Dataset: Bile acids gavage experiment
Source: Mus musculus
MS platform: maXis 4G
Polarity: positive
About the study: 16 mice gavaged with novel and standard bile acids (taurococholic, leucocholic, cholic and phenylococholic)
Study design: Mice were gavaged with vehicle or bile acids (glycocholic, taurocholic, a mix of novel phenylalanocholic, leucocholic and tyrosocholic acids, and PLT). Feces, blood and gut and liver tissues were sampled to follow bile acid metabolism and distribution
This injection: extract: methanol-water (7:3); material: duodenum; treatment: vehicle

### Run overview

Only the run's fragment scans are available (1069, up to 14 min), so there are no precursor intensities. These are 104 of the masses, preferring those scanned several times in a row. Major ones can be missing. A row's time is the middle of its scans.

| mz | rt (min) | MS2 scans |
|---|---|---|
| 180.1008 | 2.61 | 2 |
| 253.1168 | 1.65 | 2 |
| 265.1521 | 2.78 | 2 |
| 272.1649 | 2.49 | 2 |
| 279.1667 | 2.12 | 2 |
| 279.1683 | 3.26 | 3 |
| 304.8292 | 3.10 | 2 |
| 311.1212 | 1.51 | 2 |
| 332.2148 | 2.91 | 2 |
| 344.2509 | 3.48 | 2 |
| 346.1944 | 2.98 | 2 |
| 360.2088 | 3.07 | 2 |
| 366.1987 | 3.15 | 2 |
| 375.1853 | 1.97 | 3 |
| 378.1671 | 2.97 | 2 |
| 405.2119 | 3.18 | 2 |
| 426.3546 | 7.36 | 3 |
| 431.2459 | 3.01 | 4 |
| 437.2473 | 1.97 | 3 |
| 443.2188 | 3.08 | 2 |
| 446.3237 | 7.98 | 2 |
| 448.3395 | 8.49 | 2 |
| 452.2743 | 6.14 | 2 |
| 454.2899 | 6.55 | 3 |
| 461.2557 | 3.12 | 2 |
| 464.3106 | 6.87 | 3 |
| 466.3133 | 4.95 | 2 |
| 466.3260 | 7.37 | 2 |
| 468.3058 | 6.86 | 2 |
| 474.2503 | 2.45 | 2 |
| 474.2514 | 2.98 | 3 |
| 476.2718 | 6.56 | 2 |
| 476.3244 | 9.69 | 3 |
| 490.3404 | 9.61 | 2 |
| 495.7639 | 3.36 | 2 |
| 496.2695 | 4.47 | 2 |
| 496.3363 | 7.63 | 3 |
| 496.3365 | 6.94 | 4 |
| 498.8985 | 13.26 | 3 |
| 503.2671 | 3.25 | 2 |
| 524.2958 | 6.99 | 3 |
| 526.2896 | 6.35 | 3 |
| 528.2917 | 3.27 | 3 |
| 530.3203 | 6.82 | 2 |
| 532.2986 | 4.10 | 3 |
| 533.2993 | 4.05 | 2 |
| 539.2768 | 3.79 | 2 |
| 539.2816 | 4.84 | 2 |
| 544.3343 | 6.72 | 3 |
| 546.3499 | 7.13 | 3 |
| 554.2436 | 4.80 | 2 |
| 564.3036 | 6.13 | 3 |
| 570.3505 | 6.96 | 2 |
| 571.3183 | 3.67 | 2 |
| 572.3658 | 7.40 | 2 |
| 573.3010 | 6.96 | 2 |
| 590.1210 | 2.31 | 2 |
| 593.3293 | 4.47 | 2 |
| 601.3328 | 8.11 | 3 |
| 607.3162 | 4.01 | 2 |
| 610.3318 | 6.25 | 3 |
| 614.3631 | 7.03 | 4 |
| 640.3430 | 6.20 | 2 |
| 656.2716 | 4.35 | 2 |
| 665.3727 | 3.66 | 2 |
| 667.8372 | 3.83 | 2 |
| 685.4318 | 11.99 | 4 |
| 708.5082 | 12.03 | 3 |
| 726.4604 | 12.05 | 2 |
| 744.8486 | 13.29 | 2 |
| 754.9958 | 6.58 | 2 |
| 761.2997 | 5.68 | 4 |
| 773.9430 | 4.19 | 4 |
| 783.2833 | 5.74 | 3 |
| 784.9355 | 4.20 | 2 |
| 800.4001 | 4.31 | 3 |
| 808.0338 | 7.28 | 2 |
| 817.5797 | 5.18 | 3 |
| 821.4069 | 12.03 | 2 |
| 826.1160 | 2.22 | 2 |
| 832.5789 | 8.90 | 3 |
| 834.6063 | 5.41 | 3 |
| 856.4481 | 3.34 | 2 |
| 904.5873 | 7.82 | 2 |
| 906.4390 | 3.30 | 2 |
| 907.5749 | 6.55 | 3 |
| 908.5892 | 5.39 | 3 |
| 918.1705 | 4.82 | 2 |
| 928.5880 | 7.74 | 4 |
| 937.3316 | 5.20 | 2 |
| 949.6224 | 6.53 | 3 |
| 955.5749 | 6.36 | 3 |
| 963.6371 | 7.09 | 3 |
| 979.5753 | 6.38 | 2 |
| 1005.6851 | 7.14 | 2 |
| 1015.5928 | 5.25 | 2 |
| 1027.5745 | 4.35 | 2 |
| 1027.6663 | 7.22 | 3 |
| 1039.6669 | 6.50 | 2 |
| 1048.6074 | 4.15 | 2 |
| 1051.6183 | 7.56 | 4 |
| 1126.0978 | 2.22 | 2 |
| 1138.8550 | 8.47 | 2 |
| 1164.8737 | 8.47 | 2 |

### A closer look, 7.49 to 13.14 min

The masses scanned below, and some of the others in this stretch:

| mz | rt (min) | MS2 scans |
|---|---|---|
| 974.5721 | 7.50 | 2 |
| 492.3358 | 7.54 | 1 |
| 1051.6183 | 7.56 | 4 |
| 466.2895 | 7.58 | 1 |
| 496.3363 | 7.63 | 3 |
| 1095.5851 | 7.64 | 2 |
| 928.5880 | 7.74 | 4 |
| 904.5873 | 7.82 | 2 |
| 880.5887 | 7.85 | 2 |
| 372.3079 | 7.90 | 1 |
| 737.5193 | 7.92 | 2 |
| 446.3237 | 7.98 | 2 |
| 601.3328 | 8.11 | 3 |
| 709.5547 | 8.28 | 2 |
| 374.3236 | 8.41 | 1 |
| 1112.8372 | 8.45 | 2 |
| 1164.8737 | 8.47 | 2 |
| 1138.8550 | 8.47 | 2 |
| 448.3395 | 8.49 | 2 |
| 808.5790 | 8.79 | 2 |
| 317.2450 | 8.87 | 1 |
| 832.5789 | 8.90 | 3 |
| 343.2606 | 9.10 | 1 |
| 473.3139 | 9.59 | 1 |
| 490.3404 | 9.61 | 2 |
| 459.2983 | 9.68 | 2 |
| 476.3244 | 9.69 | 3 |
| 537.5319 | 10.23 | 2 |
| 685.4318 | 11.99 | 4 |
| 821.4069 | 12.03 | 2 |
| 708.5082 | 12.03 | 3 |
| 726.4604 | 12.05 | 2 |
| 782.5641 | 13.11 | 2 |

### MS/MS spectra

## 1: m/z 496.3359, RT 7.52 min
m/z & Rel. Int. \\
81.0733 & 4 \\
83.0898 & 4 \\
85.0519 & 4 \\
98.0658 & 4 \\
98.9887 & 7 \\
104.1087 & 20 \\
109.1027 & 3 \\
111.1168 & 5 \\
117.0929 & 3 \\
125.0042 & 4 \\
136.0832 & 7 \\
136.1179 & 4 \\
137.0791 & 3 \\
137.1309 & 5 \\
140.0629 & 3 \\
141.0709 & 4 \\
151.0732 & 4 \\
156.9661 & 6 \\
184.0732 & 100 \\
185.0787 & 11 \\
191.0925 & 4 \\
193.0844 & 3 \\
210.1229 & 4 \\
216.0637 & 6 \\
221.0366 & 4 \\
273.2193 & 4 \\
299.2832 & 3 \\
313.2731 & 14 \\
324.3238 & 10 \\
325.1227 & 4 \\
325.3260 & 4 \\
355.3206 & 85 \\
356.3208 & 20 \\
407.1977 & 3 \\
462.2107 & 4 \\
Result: Composition C24H51NO7P+; not identified further.
Peaks: 111.1168: C8H15+ | 184.0732: C5H15NO4P+ | 216.0637: C5H15NO6P+ | 313.2731: C19H37O3+ | 355.3206: C22H43O3+

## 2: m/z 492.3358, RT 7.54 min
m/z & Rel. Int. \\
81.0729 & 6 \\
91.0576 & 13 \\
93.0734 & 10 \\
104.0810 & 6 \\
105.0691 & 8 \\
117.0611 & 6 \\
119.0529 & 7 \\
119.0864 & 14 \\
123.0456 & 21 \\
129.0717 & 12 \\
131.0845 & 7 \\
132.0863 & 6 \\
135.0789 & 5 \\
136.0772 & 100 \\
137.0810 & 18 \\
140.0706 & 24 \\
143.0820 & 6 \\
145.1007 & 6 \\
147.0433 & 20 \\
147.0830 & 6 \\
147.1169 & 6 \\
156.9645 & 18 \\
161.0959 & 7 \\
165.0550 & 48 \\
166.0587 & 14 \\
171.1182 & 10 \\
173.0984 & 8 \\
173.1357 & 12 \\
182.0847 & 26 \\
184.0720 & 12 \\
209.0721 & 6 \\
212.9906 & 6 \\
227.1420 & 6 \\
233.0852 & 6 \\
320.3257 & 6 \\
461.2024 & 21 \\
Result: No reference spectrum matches. No formula scored well. Fragments with one fitting formula: 147.1169 C11H15+, 145.1007 C11H13+, 140.0706 C7H10NO2+, 105.0691 C8H9+.

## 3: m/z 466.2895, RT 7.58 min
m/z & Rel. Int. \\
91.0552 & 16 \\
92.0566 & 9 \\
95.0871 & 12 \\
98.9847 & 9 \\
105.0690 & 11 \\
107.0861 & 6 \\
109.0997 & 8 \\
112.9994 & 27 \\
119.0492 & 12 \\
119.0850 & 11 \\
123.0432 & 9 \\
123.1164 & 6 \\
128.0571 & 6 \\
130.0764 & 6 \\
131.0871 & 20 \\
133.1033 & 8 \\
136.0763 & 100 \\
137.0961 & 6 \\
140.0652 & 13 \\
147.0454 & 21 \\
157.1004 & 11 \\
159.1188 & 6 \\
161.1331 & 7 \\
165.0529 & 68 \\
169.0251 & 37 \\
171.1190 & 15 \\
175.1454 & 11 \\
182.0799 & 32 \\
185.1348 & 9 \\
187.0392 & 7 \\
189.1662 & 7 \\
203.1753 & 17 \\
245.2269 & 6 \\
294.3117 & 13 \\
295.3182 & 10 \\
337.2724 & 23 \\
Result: Tentatively the lipid FA 18:2 amide of tyrosine (C27H41NO4, [M+Na]+).
Peaks: 105.0690: C8H9+ | 107.0861: C8H11+ | 119.0492: C8H7O+ | 119.0850: C9H11+ | 123.0432: C7H7O2+ | 123.1164: C9H15+ | 136.0763: C8H10NO+ | 137.0961: C9H13O+ | 157.1004: C12H13+ | 161.1331: C12H17+ | 165.0529: C7H10NaO3+ | 169.0251: C9H6NaO2+ | 187.0392: C11H7O3+ | 245.2269: C18H29+

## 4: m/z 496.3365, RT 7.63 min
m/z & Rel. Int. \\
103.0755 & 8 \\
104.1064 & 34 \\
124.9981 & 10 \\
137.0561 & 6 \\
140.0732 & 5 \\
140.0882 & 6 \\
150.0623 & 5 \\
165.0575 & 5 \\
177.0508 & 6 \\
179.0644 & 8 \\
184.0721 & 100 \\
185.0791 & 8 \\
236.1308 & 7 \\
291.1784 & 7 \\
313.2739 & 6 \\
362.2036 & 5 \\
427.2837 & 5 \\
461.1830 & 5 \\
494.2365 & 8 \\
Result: LPC 16:0, C24H50NO7P, [M+H]+; lysophosphatidylcholine by its class-specific fragments.
Peaks: 103.0755: C5H11O2+ | 104.1064: C5H14NO+ | 313.2739: C19H37O3+ | 427.2837: C20H44O7P+ loss of C4H7N

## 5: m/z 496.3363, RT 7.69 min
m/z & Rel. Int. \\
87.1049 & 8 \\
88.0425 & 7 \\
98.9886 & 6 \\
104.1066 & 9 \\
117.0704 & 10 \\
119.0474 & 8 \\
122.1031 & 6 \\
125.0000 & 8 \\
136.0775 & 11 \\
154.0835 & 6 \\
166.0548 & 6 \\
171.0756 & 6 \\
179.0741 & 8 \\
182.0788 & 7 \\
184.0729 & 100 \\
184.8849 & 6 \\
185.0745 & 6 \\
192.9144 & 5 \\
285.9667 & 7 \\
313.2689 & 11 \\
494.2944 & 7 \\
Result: Lipid: LPC 16:0 (C24H50NO7P, [M+H]+).
Peaks: 104.1066: C5H14NO+ | 117.0704: C9H9+ | 125.0000: C2H6O4P+ | 184.0729: C5H15NO4P+

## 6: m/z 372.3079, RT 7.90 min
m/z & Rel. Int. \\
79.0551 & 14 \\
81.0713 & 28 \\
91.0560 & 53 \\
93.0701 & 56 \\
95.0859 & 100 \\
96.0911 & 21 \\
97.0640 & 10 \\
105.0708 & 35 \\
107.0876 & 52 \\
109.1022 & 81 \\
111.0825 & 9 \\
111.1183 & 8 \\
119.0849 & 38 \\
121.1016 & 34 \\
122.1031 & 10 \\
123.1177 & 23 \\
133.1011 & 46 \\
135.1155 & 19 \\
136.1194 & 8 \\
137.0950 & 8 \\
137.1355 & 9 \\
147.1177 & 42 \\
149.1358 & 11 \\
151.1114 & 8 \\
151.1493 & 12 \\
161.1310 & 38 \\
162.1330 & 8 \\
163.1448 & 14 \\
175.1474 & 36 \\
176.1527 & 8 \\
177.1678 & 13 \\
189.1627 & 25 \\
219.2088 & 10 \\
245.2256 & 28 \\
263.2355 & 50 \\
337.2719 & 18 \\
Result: [M+NH4]+ of MG 18:2, C21H38O4.
Peaks: 79.0551: C6H7+ | 93.0701: C7H9+ | 95.0859: C7H11+ | 97.0640: C6H9O+ | 105.0708: C8H9+ | 119.0849: C9H11+ | 121.1016: C9H13+ | 123.1177: C9H15+ | 133.1011: C10H13+ | 147.1177: C11H15+ | 151.1114: C10H15O+ | 175.1474: C13H19+ | 245.2256: C18H29+

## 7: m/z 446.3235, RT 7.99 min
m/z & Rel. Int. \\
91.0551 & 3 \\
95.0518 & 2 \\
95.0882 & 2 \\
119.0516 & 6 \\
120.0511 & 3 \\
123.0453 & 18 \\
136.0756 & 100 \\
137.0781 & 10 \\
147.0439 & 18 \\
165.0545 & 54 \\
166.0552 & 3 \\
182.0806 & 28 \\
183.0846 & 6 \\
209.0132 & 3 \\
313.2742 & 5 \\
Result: Composition C27H44NO4+; not identified further.
Peaks: 136.0756: C8H10NO+ | 147.0439: C9H7O2+ | 165.0545: C9H9O3+ | 182.0806: C9H12NO3+ | 313.2742: C19H37O3+

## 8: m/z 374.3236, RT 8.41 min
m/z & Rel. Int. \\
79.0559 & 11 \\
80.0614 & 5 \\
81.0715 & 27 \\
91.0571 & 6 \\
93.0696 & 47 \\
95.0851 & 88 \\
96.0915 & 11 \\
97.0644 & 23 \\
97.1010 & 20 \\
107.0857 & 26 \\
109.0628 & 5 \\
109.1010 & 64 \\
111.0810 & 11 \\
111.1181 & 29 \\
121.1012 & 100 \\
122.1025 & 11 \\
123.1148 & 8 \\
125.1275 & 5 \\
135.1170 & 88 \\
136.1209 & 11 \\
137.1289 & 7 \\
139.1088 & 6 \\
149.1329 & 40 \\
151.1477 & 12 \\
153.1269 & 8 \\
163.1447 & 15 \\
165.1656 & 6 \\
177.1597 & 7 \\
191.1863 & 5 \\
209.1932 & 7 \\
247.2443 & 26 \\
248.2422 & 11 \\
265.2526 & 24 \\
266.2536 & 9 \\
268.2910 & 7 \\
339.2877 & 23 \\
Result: C21H40O4, [M+NH4]+: MG 18:1 or an isomer (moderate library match).
Peaks: 93.0696: C7H9+ | 95.0851: C7H11+ | 97.0644: C6H9O+ | 97.1010: C7H13+ | 107.0857: C8H11+ | 109.1010: C8H13+ | 111.0810: C7H11O+ | 121.1012: C9H13+ | 135.1170: C10H15+ | 149.1329: C11H17+ | 151.1477: C11H19+ | 153.1269: C10H17O+ | 265.2526: C18H33O+ | 339.2877: C21H39O3+ loss of H2O + NH3

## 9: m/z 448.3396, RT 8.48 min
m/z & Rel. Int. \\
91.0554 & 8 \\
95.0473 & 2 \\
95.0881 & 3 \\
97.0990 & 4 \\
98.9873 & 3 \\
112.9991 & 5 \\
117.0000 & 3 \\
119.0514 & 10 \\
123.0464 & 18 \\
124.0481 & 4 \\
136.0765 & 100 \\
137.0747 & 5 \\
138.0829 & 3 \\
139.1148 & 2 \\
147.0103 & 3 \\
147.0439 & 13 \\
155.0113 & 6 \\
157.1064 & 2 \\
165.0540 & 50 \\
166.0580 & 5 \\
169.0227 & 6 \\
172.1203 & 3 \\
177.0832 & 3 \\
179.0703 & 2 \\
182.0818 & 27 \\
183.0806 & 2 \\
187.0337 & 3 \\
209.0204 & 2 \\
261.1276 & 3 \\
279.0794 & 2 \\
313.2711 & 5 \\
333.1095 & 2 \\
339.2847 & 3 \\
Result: Level 2: C27H45NO4 | [M+H]+ | c1(O)ccc(CC(NC(=O)CCCCCCCCCCCCCCCCC)C(=O)O)cc1 Chain, branch and double-bond positions are not determined.
Peaks: 136.0765: C8H10NO+ | 147.0439: C9H7O2+ | 165.0540: C9H9O3+ | 182.0818: C9H12NO3+ | 183.0806: C13H11O+

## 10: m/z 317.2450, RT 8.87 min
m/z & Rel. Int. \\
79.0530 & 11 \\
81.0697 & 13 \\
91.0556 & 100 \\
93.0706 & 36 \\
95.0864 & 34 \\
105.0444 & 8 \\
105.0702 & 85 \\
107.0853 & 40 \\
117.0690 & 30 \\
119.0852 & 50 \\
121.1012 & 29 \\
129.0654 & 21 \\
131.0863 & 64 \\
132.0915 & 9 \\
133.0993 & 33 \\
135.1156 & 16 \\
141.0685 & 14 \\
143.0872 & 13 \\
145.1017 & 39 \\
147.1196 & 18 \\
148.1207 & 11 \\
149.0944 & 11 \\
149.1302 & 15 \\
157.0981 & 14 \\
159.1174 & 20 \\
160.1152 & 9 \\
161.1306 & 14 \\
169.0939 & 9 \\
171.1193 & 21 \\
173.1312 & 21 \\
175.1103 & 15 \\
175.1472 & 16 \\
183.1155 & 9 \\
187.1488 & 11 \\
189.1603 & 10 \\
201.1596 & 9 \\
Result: Composition C21H33O2+; not identified further.
Peaks: 81.0697: C6H9+ | 93.0706: C7H9+ | 95.0864: C7H11+ | 105.0702: C8H9+ | 107.0853: C8H11+ | 117.0690: C9H9+ | 119.0852: C9H11+ | 121.1012: C9H13+ | 131.0863: C10H11+ | 145.1017: C11H13+ | 159.1174: C12H15+ | 175.1472: C13H19+ | 187.1488: C14H19+

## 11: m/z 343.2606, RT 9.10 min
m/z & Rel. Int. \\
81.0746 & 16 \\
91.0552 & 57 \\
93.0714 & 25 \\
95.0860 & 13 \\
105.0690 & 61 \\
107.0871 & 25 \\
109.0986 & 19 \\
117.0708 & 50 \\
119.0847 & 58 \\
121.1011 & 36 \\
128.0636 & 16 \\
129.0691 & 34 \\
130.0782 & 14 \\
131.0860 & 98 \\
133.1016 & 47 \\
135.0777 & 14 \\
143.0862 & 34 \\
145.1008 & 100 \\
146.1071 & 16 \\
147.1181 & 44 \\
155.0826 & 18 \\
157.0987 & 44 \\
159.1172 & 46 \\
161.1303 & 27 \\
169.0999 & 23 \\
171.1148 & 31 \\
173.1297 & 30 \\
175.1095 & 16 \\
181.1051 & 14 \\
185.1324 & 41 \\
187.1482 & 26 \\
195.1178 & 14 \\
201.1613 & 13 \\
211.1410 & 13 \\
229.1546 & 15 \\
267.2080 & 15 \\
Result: Tentatively the lipid FA 22:6 methyl ester (C23H34O2, [M+H]+).
Peaks: 91.0552: C7H7+ | 95.0860: C7H11+ | 105.0690: C8H9+ | 117.0708: C9H9+ | 119.0847: C9H11+ | 121.1011: C9H13+ | 129.0691: C10H9+ | 130.0782: C10H10+• | 131.0860: C10H11+ | 133.1016: C10H13+ | 143.0862: C11H11+ | 145.1008: C11H13+ | 159.1172: C12H15+ | 185.1324: C14H17+ | 187.1482: C14H19+

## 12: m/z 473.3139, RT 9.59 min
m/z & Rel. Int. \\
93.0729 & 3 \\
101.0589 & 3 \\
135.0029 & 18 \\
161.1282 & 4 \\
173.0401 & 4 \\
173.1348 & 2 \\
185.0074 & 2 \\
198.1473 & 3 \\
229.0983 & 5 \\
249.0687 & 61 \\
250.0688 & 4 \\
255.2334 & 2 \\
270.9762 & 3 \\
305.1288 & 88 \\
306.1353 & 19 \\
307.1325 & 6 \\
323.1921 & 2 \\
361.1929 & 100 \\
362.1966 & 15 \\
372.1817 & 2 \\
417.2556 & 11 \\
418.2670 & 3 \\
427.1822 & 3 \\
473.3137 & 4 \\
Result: Likely formula C29H45O3P ([M+H]+, ion C29H46O3P+).
Peaks: 229.0983: C11H18O3P+ | 305.1288: C17H22O3P+ | 361.1929: C21H30O3P+ | 417.2556: C25H38O3P+ loss of C4H8 | 473.3137: precursor
Possible structures for C29H45O3P [M+H]+ (probability): CC(C)(C)c1ccc(OP(C)(=O)Oc2ccc(C(C)(C)C)cc2C(C)(C)C)c(C(C)(C)C)c1: 0.25 | bis(2,4-ditert-butylphenyl) methyl phosphite, COP(Oc1ccc(C(C)(C)C)cc1C(C)(C)C)Oc1ccc(C(C)(C)C)cc1C(C)(C)C: 0.14 | Cc1cc(C(C)(C)C)c(OP(O)Oc2ccc(C(C)(C)C)cc2C(C)(C)C)c(C(C)(C)C)c1: 0.11 | something else: 0.50

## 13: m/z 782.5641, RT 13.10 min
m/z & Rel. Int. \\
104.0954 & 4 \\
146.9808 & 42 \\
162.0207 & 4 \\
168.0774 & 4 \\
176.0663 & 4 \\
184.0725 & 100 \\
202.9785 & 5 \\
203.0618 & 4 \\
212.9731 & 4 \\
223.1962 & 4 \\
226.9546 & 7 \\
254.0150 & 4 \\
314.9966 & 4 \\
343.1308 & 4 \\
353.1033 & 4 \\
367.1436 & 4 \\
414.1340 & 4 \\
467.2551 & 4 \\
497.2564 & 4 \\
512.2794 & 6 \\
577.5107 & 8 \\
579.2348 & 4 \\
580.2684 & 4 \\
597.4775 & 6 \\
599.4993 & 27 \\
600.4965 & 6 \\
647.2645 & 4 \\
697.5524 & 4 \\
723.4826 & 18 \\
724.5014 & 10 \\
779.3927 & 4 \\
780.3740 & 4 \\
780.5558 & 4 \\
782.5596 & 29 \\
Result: Composition C42H82NNaO8P+; not identified further. Class: Glycerophospholipids.
Peaks: 146.9808: C2H5NaO4P+ | 467.2551: C23H41NaO6P+ | 599.4993: C37H68NaO4+ | 600.4965: C36H67NNaO4+

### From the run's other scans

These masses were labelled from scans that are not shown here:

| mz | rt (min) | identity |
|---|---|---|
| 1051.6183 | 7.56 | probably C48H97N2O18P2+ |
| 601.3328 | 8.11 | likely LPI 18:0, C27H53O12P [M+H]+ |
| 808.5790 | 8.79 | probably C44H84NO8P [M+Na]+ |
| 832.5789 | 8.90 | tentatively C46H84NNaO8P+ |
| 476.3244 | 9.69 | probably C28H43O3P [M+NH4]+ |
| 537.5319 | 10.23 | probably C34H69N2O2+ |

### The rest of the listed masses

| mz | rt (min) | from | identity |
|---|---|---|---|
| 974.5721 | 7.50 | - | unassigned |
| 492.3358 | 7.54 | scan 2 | unassigned |
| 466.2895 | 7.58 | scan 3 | tentatively FA 18:2 amide of tyrosine, C27H41NO4 [M+Na]+ |
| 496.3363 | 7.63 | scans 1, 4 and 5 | LPC 16:0, C24H50NO7P [M+H]+ |
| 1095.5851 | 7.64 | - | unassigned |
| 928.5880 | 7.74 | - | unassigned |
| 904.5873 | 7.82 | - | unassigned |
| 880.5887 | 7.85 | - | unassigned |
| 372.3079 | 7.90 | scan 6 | MG 18:2, C21H38O4 [M+NH4]+ |
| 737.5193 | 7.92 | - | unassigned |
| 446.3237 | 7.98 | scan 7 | C27H44NO4+ |
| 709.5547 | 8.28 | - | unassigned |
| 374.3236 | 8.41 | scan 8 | tentatively MG 18:1 or an isomer, C21H40O4 [M+NH4]+ |
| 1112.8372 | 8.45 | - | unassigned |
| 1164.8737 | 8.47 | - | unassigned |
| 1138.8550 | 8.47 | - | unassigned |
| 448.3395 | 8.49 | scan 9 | putatively CCCCCCCCCCCCCCCCCC(=O)NC(Cc1ccc(O)cc1)C(=O)O or an isomer, C27H45NO4 [M+H]+ |
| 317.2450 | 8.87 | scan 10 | C21H33O2+ |
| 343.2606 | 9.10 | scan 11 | tentatively FA 22:6 methyl ester, C23H34O2 [M+H]+ |
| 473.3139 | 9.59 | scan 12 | probably C29H45O3P [M+H]+ |
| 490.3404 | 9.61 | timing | probably [M+NH4]+ of the molecule that gives 473.3139 (C29H45O3P) |
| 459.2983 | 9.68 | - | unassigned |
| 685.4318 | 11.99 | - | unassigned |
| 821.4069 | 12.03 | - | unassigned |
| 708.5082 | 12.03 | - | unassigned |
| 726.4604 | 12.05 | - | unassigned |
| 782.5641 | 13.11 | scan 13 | C42H82NNaO8P+ |

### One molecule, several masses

- At 9.59 min, 2 masses probably come from one molecule, C29H45O3P: 473.3139 [M+H]+ and 490.3404 [M+NH4]+.